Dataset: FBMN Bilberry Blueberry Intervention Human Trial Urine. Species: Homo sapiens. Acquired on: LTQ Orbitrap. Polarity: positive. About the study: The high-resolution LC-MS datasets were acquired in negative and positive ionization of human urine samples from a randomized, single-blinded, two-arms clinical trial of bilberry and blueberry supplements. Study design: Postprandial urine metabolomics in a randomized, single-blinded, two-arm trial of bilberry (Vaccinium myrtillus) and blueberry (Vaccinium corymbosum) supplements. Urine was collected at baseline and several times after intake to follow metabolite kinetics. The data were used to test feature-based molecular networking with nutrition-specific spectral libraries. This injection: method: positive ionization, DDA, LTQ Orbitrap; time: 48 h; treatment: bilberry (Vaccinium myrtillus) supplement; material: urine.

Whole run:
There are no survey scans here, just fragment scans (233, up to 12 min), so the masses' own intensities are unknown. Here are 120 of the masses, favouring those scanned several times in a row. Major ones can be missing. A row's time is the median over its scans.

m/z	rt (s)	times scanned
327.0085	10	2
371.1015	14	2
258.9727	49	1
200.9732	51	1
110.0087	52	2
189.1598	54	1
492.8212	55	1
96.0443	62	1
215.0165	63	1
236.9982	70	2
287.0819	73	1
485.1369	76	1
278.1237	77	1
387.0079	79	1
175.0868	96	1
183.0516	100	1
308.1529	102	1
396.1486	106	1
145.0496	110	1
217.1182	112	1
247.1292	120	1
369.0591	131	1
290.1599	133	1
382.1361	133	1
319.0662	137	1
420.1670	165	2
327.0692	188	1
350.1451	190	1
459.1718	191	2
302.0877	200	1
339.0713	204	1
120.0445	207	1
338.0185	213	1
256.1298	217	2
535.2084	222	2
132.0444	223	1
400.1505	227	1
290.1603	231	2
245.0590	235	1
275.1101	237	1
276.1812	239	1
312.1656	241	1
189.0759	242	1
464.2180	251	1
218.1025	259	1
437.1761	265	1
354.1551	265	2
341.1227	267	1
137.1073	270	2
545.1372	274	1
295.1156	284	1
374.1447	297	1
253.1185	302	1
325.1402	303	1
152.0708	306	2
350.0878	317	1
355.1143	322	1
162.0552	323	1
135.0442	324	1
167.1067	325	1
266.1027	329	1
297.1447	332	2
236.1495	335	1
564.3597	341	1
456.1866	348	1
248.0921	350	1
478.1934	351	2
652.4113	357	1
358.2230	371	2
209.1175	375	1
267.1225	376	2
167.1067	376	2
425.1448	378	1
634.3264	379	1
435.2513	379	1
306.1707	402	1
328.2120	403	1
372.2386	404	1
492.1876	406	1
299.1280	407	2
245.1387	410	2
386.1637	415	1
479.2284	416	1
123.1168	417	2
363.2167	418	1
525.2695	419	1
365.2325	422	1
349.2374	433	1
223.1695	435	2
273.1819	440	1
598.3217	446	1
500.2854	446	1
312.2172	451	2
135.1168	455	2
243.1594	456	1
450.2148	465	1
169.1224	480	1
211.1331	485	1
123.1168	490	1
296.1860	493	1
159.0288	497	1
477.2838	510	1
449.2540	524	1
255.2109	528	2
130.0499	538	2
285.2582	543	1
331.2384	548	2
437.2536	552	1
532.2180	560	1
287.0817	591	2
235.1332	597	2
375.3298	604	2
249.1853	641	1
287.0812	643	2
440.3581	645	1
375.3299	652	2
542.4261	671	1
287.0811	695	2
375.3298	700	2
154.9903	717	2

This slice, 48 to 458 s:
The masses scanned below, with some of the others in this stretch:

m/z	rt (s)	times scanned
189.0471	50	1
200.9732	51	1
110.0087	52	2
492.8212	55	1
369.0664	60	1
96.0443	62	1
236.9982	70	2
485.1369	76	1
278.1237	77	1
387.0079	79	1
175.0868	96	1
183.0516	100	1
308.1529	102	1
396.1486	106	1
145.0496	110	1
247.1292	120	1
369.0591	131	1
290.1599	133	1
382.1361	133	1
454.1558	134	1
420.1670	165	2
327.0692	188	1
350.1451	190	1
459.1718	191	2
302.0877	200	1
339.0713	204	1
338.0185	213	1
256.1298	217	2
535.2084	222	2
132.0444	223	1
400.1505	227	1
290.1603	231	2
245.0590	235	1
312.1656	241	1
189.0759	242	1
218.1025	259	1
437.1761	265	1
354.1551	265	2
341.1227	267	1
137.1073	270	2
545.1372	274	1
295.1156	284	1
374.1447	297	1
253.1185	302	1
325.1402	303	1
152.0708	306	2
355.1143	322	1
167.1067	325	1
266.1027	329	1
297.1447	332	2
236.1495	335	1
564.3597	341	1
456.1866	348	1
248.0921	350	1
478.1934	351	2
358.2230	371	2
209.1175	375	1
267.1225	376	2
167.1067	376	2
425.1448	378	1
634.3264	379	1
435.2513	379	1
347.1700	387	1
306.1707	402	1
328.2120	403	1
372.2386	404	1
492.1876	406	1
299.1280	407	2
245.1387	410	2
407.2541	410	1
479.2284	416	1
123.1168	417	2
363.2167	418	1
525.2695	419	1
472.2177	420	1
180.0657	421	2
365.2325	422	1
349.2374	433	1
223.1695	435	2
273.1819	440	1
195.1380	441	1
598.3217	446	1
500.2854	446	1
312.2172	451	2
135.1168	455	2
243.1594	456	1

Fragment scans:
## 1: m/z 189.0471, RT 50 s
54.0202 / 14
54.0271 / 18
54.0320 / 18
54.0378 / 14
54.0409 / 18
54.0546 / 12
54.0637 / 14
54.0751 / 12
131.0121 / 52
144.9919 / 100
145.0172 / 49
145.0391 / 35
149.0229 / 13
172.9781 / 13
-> Reads as magnesium adduct ion (MgC3H9N4O4+). A better scan would help confirm this. Estimated probability 0.67.

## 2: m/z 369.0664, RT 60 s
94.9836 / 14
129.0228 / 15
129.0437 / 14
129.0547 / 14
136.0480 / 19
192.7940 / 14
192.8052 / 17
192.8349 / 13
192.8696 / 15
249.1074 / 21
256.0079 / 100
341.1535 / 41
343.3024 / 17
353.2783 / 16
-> No confident match or formula.

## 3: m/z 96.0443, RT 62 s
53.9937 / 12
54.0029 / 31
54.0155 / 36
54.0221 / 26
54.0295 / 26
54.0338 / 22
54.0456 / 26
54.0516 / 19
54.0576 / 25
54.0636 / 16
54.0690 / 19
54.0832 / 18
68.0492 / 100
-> Likely formula C5H5NO ([M+H]+, ion C5H6NO+). Some main peaks are unassigned, so the spectrum may be mixed.

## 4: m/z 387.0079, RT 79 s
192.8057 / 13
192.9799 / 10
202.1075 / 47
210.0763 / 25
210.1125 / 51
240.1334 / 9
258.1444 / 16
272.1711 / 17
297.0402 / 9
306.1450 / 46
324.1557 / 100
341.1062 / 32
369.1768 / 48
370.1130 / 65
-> Unassigned.

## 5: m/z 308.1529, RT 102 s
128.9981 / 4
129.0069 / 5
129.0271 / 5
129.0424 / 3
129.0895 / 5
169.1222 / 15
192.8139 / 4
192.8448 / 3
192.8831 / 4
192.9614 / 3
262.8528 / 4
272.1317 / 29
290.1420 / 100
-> Precursor loses H2O to 290.1420, 2 H2O to 272.1317. Tentative formulas, best first: C13H26NO5S+, score 0.18.

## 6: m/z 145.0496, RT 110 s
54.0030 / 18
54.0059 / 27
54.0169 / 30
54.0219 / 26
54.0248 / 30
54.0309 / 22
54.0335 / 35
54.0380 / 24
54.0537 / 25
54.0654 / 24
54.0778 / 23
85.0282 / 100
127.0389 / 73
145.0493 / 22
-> Composition C6H9O4+; not identified further. Some main peaks are unassigned, so the spectrum may be mixed.

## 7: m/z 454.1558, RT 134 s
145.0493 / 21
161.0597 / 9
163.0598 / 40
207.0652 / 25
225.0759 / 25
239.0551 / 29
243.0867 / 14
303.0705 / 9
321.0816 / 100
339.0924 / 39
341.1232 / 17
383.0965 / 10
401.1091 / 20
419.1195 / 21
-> Not annotated.

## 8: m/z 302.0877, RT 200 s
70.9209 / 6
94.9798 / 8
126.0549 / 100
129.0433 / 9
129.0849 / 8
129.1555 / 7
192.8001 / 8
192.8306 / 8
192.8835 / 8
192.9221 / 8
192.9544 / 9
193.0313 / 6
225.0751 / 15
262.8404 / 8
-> Precursor loses C6H8O6 to 126.0549.

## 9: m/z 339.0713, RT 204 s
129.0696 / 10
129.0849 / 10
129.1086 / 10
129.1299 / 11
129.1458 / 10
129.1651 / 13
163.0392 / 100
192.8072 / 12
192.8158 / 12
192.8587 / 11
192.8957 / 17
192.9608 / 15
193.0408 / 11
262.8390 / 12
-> Precursor loses C6H8O6 to 163.0392.

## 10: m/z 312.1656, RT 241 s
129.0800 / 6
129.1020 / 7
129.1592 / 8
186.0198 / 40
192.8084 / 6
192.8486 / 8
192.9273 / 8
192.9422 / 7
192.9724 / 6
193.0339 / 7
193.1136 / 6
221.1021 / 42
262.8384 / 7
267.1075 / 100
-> Precursor loses C2H7N to 267.1075, C3H9NO2 to 221.1021.

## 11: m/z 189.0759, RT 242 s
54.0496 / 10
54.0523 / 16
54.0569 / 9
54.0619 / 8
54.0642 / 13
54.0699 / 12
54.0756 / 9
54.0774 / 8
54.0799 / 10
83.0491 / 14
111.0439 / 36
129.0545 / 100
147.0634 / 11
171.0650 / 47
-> Likely formula C8H12O5 ([M+H]+, ion C8H13O5+). Estimated probability 0.80.
Peak assignments: 171.0650: C8H11O4+; 129.0545: C6H9O3+; 111.0439: C6H7O2+; 83.0491: C5H7O+
Chance of each structure for C8H12O5 [M+H]+: [(2S,4R)-4-hydroxy-6-oxooxan-2-yl]methyl acetate, CC(=O)OCC1CC(O)CC(=O)O1, p=0.09; CC(=O)OC1CC2COC(O2)C1O, p=0.08; Isosorbide-2-acetate, CC(=O)OC1COC2C(O)COC12, p=0.06; not listed, p=0.77

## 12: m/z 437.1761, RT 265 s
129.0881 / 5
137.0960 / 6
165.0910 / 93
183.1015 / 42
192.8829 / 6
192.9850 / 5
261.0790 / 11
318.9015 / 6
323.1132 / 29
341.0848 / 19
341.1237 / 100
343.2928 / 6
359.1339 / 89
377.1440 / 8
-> No confident match or formula.

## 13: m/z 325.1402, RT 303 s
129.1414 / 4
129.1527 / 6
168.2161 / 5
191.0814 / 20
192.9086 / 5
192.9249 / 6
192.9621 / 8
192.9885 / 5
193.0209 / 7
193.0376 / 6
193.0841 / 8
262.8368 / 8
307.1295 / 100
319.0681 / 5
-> Ion formula probably C15H21N2O6+. A better scan would help confirm this.

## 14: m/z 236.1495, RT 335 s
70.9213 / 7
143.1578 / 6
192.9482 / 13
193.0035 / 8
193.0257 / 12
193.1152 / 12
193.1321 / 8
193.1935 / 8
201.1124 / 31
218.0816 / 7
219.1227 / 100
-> Precursor loses NH3 to 219.1227, H2O + NH3 to 201.1124. Tentative formulas, best first: C10H22NO5+, score 0.58. If C10H22NO5+: fragment formulas: 219.1227 C10H19O5+, 201.1124 C10H17O4+.

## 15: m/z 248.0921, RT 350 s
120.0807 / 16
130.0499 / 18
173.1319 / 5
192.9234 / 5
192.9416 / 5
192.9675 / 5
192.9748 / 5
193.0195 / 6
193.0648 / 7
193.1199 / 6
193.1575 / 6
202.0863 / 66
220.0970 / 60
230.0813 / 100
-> Ion formula probably C13H14NO4+. Estimated probability 0.52.
Peak assignments: 230.0813: C13H12NO3+; 220.0970: C12H14NO3+; 202.0863: C12H12NO2+; 130.0499: C5H8NO3+; 120.0807: C8H10N+

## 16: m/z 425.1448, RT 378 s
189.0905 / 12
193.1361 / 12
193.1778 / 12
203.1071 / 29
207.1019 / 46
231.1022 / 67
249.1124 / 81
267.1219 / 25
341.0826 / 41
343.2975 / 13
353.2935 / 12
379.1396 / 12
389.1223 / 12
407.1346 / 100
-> Composition C20H25O10+; not identified further.

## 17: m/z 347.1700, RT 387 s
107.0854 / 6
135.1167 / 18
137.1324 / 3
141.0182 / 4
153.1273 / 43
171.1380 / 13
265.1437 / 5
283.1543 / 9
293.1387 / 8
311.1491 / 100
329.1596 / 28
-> Ion formula probably C16H27O8+. Estimated probability 0.79.
Peak assignments: 329.1596: C16H25O7+; 311.1491: C16H23O6+; 293.1387: C16H21O5+; 283.1543: C15H23O5+; 265.1437: C15H21O4+; 171.1380: C10H19O2+; 153.1273: C10H17O+; 141.0182: C6H5O4+; 135.1167: C10H15+; 107.0854: C8H11+

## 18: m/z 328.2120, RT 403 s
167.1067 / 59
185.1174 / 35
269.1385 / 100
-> Composition C17H30NO5+; not identified further. Estimated probability 0.99.
Peak assignments: 269.1385: C14H21O5+; 185.1174: C10H17O3+; 167.1067: C10H15O2+

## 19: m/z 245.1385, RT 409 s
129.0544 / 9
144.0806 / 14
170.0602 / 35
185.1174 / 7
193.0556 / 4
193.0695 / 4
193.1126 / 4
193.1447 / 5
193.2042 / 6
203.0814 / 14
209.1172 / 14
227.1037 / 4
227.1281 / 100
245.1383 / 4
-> Composition C12H21O5+; not identified further. Another ion of the same compound would help confirm this. Estimated probability 0.93.
Peak assignments: 245.1383: C12H21O5+ precursor; 227.1281: C12H19O4+; 209.1172: C12H17O3+; 185.1174: C10H17O3+; 129.0544: C6H9O3+

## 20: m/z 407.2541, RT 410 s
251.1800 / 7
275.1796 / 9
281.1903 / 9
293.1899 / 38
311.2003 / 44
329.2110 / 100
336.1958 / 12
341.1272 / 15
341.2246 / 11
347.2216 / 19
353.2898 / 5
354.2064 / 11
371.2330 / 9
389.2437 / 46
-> Likely formula C22H34N2O5 ([M+H]+, ion C22H35N2O5+). Estimated probability 0.93. Class: Steroids and steroid derivatives.
Peak assignments: 389.2437: C22H33N2O4+; 371.2330: C22H31N2O3+; 354.2064: C22H28NO3+; 347.2216: C21H31O4+; 336.1958: C22H26NO2+; 329.2110: C21H29O3+; 311.2003: C21H27O2+; 293.1899: C21H25O+; 281.1903: C20H25O+; 275.1796: C21H23+

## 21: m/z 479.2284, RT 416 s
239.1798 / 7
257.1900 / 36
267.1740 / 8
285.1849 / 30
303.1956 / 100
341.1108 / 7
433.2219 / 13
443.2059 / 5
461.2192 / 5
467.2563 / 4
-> Composition C25H35O9+; not identified further. Estimated probability 0.99.
Peak assignments: 443.2059: C25H31O7+; 433.2219: C24H33O7+; 303.1956: C19H27O3+; 285.1849: C19H25O2+; 267.1740: C19H23O+; 257.1900: C18H25O+; 239.1798: C18H23+
Chance of each structure for C25H34O9 [M+H]+: 4-Hadg, CC12CCC3C(CCC4=C(OC5OC(C(=O)O)C(O)C(O)C5O)C(=O)CCC43C)C1CCC2=O, p=0.20; not listed, p=0.80

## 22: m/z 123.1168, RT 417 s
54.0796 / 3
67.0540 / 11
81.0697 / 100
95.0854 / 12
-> Composition C9H15+; not identified further. Estimated probability 1.00.
Peak assignments: 95.0854: C7H11+; 81.0697: C6H9+; 67.0540: C5H7+

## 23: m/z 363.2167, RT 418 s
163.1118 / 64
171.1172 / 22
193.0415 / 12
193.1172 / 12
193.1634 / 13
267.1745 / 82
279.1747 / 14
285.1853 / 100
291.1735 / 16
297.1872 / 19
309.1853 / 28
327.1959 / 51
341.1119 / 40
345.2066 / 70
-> Likely formula C21H30O5 ([M+H]+, ion C21H31O5+).

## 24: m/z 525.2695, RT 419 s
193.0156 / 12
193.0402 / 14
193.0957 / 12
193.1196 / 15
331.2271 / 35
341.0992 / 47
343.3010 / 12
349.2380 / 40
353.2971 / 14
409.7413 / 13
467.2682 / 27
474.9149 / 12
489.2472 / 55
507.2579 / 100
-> Ion formula probably C27H41O10+. A better scan would help confirm this.

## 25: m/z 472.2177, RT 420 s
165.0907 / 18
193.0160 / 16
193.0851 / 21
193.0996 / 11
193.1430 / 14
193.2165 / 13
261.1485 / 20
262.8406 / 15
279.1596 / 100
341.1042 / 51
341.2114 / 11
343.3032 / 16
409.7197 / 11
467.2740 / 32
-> Likely formula C22H30O10 ([M+NH4]+, ion C22H34NO10+).

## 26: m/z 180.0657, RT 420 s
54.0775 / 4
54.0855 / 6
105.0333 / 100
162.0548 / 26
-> [M+H]+ of C9H9NO3; a weak lead is Hippuric acid, O=C(O)CNC(=O)c1ccccc1 or something close to it. Estimated probability 0.69.
Peak assignments: 162.0548: C9H8NO2+; 105.0333: C7H5O+
Chance of each structure for C9H9NO3 [M+H]+: Hippuric acid, O=C(O)CNC(=O)c1ccccc1, p=0.42; not listed, p=0.58

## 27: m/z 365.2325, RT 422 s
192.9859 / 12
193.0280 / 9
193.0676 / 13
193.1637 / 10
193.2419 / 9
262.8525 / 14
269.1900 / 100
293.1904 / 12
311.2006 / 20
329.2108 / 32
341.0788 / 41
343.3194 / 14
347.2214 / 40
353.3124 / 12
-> [M+H]+ of C21H32O5; best candidate, uncertain: Tetrahydrocortisone, CC12CCC(O)CC1CCC1C2C(=O)CC2(C)C1CCC2(O)C(=O)CO. Estimated probability 0.56.
Peak assignments: 347.2214: C21H31O4+; 329.2108: C21H29O3+; 311.2006: C21H27O2+; 293.1904: C21H25O+; 269.1900: C19H25O+
Chance of each structure for C21H32O5 [M+H]+: Tetrahydrocortisone, CC12CCC(O)CC1CCC1C2C(=O)CC2(C)C1CCC2(O)C(=O)CO, p=0.56; 5beta-dihydrocortisol, CC12CCC(=O)CC1CCC1C2C(O)CC2(C)C1CCC2(O)C(=O)CO, p=0.06; CC(=O)C1(O)CCC2(O)C3CC=C4CC(O)CCC4(C)C3CC(O)C12C, p=0.06; not listed, p=0.32

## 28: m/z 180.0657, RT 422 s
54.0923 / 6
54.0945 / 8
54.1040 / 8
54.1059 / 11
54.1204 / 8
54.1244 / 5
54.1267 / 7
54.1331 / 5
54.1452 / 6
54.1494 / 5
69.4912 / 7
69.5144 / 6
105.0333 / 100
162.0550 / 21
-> [M+H]+ of C9H9NO3: Hippuric acid, O=C(O)CNC(=O)c1ccccc1. Estimated probability 0.91.
Peak assignments: 162.0550: C9H8NO2+; 105.0333: C7H5O+ benzoyl
Chance of each structure for C9H9NO3 [M+H]+: Hippuric acid, O=C(O)CNC(=O)c1ccccc1, p=0.91; not listed, p=0.09

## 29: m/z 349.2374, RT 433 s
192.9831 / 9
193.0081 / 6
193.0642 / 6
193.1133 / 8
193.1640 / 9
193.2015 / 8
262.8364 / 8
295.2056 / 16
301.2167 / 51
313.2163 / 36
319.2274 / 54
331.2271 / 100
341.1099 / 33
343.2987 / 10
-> Likely formula C21H32O4 ([M+H]+, ion C21H33O4+). Estimated probability 0.82.
Peak assignments: 331.2271: C21H31O3+; 313.2163: C21H29O2+; 295.2056: C21H27O+
Chance of each structure for C21H32O4 [M+H]+: Alfadolone, CC12CC(=O)C3C(CCC4CC(O)CCC43C)C1CCC2C(=O)CO, p=0.44; CC(=O)C1(O)CCC2C3CCC4CC(O)CCC4(C)C3C(=O)CC21C, p=0.18; 5beta-dihydrocorticosterone, CC12CC(O)C3C(CCC4CC(=O)CCC43C)C1CCC2C(=O)CO, p=0.11; not listed, p=0.27

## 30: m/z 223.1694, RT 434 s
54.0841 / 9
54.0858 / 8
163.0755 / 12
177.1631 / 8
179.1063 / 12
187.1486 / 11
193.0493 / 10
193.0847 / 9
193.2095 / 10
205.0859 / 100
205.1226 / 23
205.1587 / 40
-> Ion formula probably C14H23O2+. A better scan would help confirm this. Some main peaks are unassigned, so the spectrum may be mixed.

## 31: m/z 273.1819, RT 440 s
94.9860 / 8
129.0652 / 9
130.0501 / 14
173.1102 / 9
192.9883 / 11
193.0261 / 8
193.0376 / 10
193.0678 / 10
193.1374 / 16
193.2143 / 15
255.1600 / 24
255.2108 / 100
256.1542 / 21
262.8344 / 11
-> Precursor loses NH3 to 256.1542, HPO3 to 193.2143.

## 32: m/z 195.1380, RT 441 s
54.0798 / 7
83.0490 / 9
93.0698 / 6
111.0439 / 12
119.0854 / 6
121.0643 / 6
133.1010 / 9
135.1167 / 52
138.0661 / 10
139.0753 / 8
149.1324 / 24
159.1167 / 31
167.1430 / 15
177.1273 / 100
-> Likely formula C12H18O2 ([M+H]+, ion C12H19O2+). Estimated probability 0.83.
Peak assignments: 177.1273: C12H17O+; 167.1430: C11H19O+; 159.1167: C12H15+; 149.1324: C11H17+; 139.0753: C8H11O2+; 135.1167: C10H15+; 133.1010: C10H13+; 121.0643: C8H9O+; 119.0854: C9H11+; 111.0439: C6H7O2+; 93.0698: C7H9+; 83.0490: C5H7O+

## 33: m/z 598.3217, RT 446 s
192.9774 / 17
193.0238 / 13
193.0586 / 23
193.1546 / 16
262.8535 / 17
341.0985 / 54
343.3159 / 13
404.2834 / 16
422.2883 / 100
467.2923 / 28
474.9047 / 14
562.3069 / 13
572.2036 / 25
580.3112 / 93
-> Precursor loses H2O to 580.3112, C6H8O6 to 422.2883.

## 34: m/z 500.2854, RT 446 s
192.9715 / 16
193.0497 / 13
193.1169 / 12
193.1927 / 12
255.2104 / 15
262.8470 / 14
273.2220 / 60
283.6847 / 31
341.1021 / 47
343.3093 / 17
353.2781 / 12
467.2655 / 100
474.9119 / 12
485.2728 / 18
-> Ion formula probably C25H42NO9+. A better scan would help confirm this.

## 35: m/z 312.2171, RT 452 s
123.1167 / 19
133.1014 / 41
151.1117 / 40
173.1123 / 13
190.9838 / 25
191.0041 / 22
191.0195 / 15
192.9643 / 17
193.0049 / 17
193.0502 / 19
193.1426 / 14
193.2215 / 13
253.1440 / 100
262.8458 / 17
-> Ion formula probably C17H30NO4+.

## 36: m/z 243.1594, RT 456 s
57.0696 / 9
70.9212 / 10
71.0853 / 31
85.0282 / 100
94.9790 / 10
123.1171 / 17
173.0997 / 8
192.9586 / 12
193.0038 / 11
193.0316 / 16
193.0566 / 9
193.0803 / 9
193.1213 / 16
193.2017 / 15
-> Composition C13H23O4+; not identified further. A better scan would help confirm this. Estimated probability 0.91.
Peak assignments: 193.1213: C12H17O2+; 123.1171: C9H15+; 85.0282: C4H5O2+; 71.0853: C5H11+; 57.0696: C4H9+

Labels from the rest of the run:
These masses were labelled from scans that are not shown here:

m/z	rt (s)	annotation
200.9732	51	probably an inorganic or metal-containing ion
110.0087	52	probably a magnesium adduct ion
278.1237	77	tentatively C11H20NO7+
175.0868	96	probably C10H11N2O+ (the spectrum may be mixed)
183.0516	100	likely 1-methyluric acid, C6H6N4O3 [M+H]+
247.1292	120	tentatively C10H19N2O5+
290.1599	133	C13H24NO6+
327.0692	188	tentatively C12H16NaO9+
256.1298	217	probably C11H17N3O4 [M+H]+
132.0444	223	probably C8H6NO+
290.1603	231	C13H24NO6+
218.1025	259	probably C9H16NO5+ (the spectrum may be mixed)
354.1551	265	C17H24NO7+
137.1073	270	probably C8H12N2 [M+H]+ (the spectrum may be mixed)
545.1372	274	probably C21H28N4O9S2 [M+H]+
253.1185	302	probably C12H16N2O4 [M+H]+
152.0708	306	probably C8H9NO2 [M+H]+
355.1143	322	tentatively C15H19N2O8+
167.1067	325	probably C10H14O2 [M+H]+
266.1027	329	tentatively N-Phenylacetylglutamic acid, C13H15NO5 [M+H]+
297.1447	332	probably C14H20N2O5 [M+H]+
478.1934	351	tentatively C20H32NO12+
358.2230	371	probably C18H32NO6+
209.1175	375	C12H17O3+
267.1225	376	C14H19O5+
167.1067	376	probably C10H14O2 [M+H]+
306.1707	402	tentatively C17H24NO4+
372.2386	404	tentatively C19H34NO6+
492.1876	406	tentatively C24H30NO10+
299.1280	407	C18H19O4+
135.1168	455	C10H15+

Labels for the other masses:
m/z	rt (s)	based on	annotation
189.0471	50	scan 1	probably a magnesium adduct ion
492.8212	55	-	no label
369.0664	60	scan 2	no label
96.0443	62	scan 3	probably C5H5NO [M+H]+ (the spectrum may be mixed)
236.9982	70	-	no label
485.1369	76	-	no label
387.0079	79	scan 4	no label
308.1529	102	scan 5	no label
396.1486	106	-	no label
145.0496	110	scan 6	probably C6H9O4+ (the spectrum may be mixed)
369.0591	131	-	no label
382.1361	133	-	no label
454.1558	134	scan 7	no label
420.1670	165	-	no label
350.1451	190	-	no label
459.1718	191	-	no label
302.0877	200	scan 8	no label
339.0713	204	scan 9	no label
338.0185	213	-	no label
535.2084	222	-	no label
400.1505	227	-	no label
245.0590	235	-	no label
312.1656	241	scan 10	no label
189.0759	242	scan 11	probably C8H12O5 [M+H]+
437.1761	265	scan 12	no label
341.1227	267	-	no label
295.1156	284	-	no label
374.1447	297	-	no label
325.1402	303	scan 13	tentatively C15H21N2O6+
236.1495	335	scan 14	no label
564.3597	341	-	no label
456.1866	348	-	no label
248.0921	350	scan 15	tentatively C13H14NO4+
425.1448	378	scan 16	probably C20H25O10+
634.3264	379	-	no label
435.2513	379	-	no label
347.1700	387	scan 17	tentatively C16H27O8+
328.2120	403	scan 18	C17H30NO5+
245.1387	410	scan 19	probably C12H21O5+
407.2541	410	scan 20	probably C22H34N2O5 [M+H]+
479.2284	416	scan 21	C25H35O9+
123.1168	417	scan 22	C9H15+
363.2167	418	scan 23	probably C21H30O5 [M+H]+
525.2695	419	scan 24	tentatively C27H41O10+
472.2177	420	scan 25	probably C22H30O10 [M+NH4]+
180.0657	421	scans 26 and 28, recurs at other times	Hippuric acid, C9H9NO3 [M+H]+ (perhaps background, or a peak's tail)
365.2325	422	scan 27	tentatively Tetrahydrocortisone, C21H32O5 [M+H]+
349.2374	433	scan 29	probably C21H32O4 [M+H]+
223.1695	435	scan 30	tentatively C14H23O2+ (the spectrum may be mixed)
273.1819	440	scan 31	no label
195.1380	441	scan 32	probably C12H18O2 [M+H]+
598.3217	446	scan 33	no label
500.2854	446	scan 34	tentatively C25H42NO9+
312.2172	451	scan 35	tentatively C17H30NO4+
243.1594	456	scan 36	probably C13H23O4+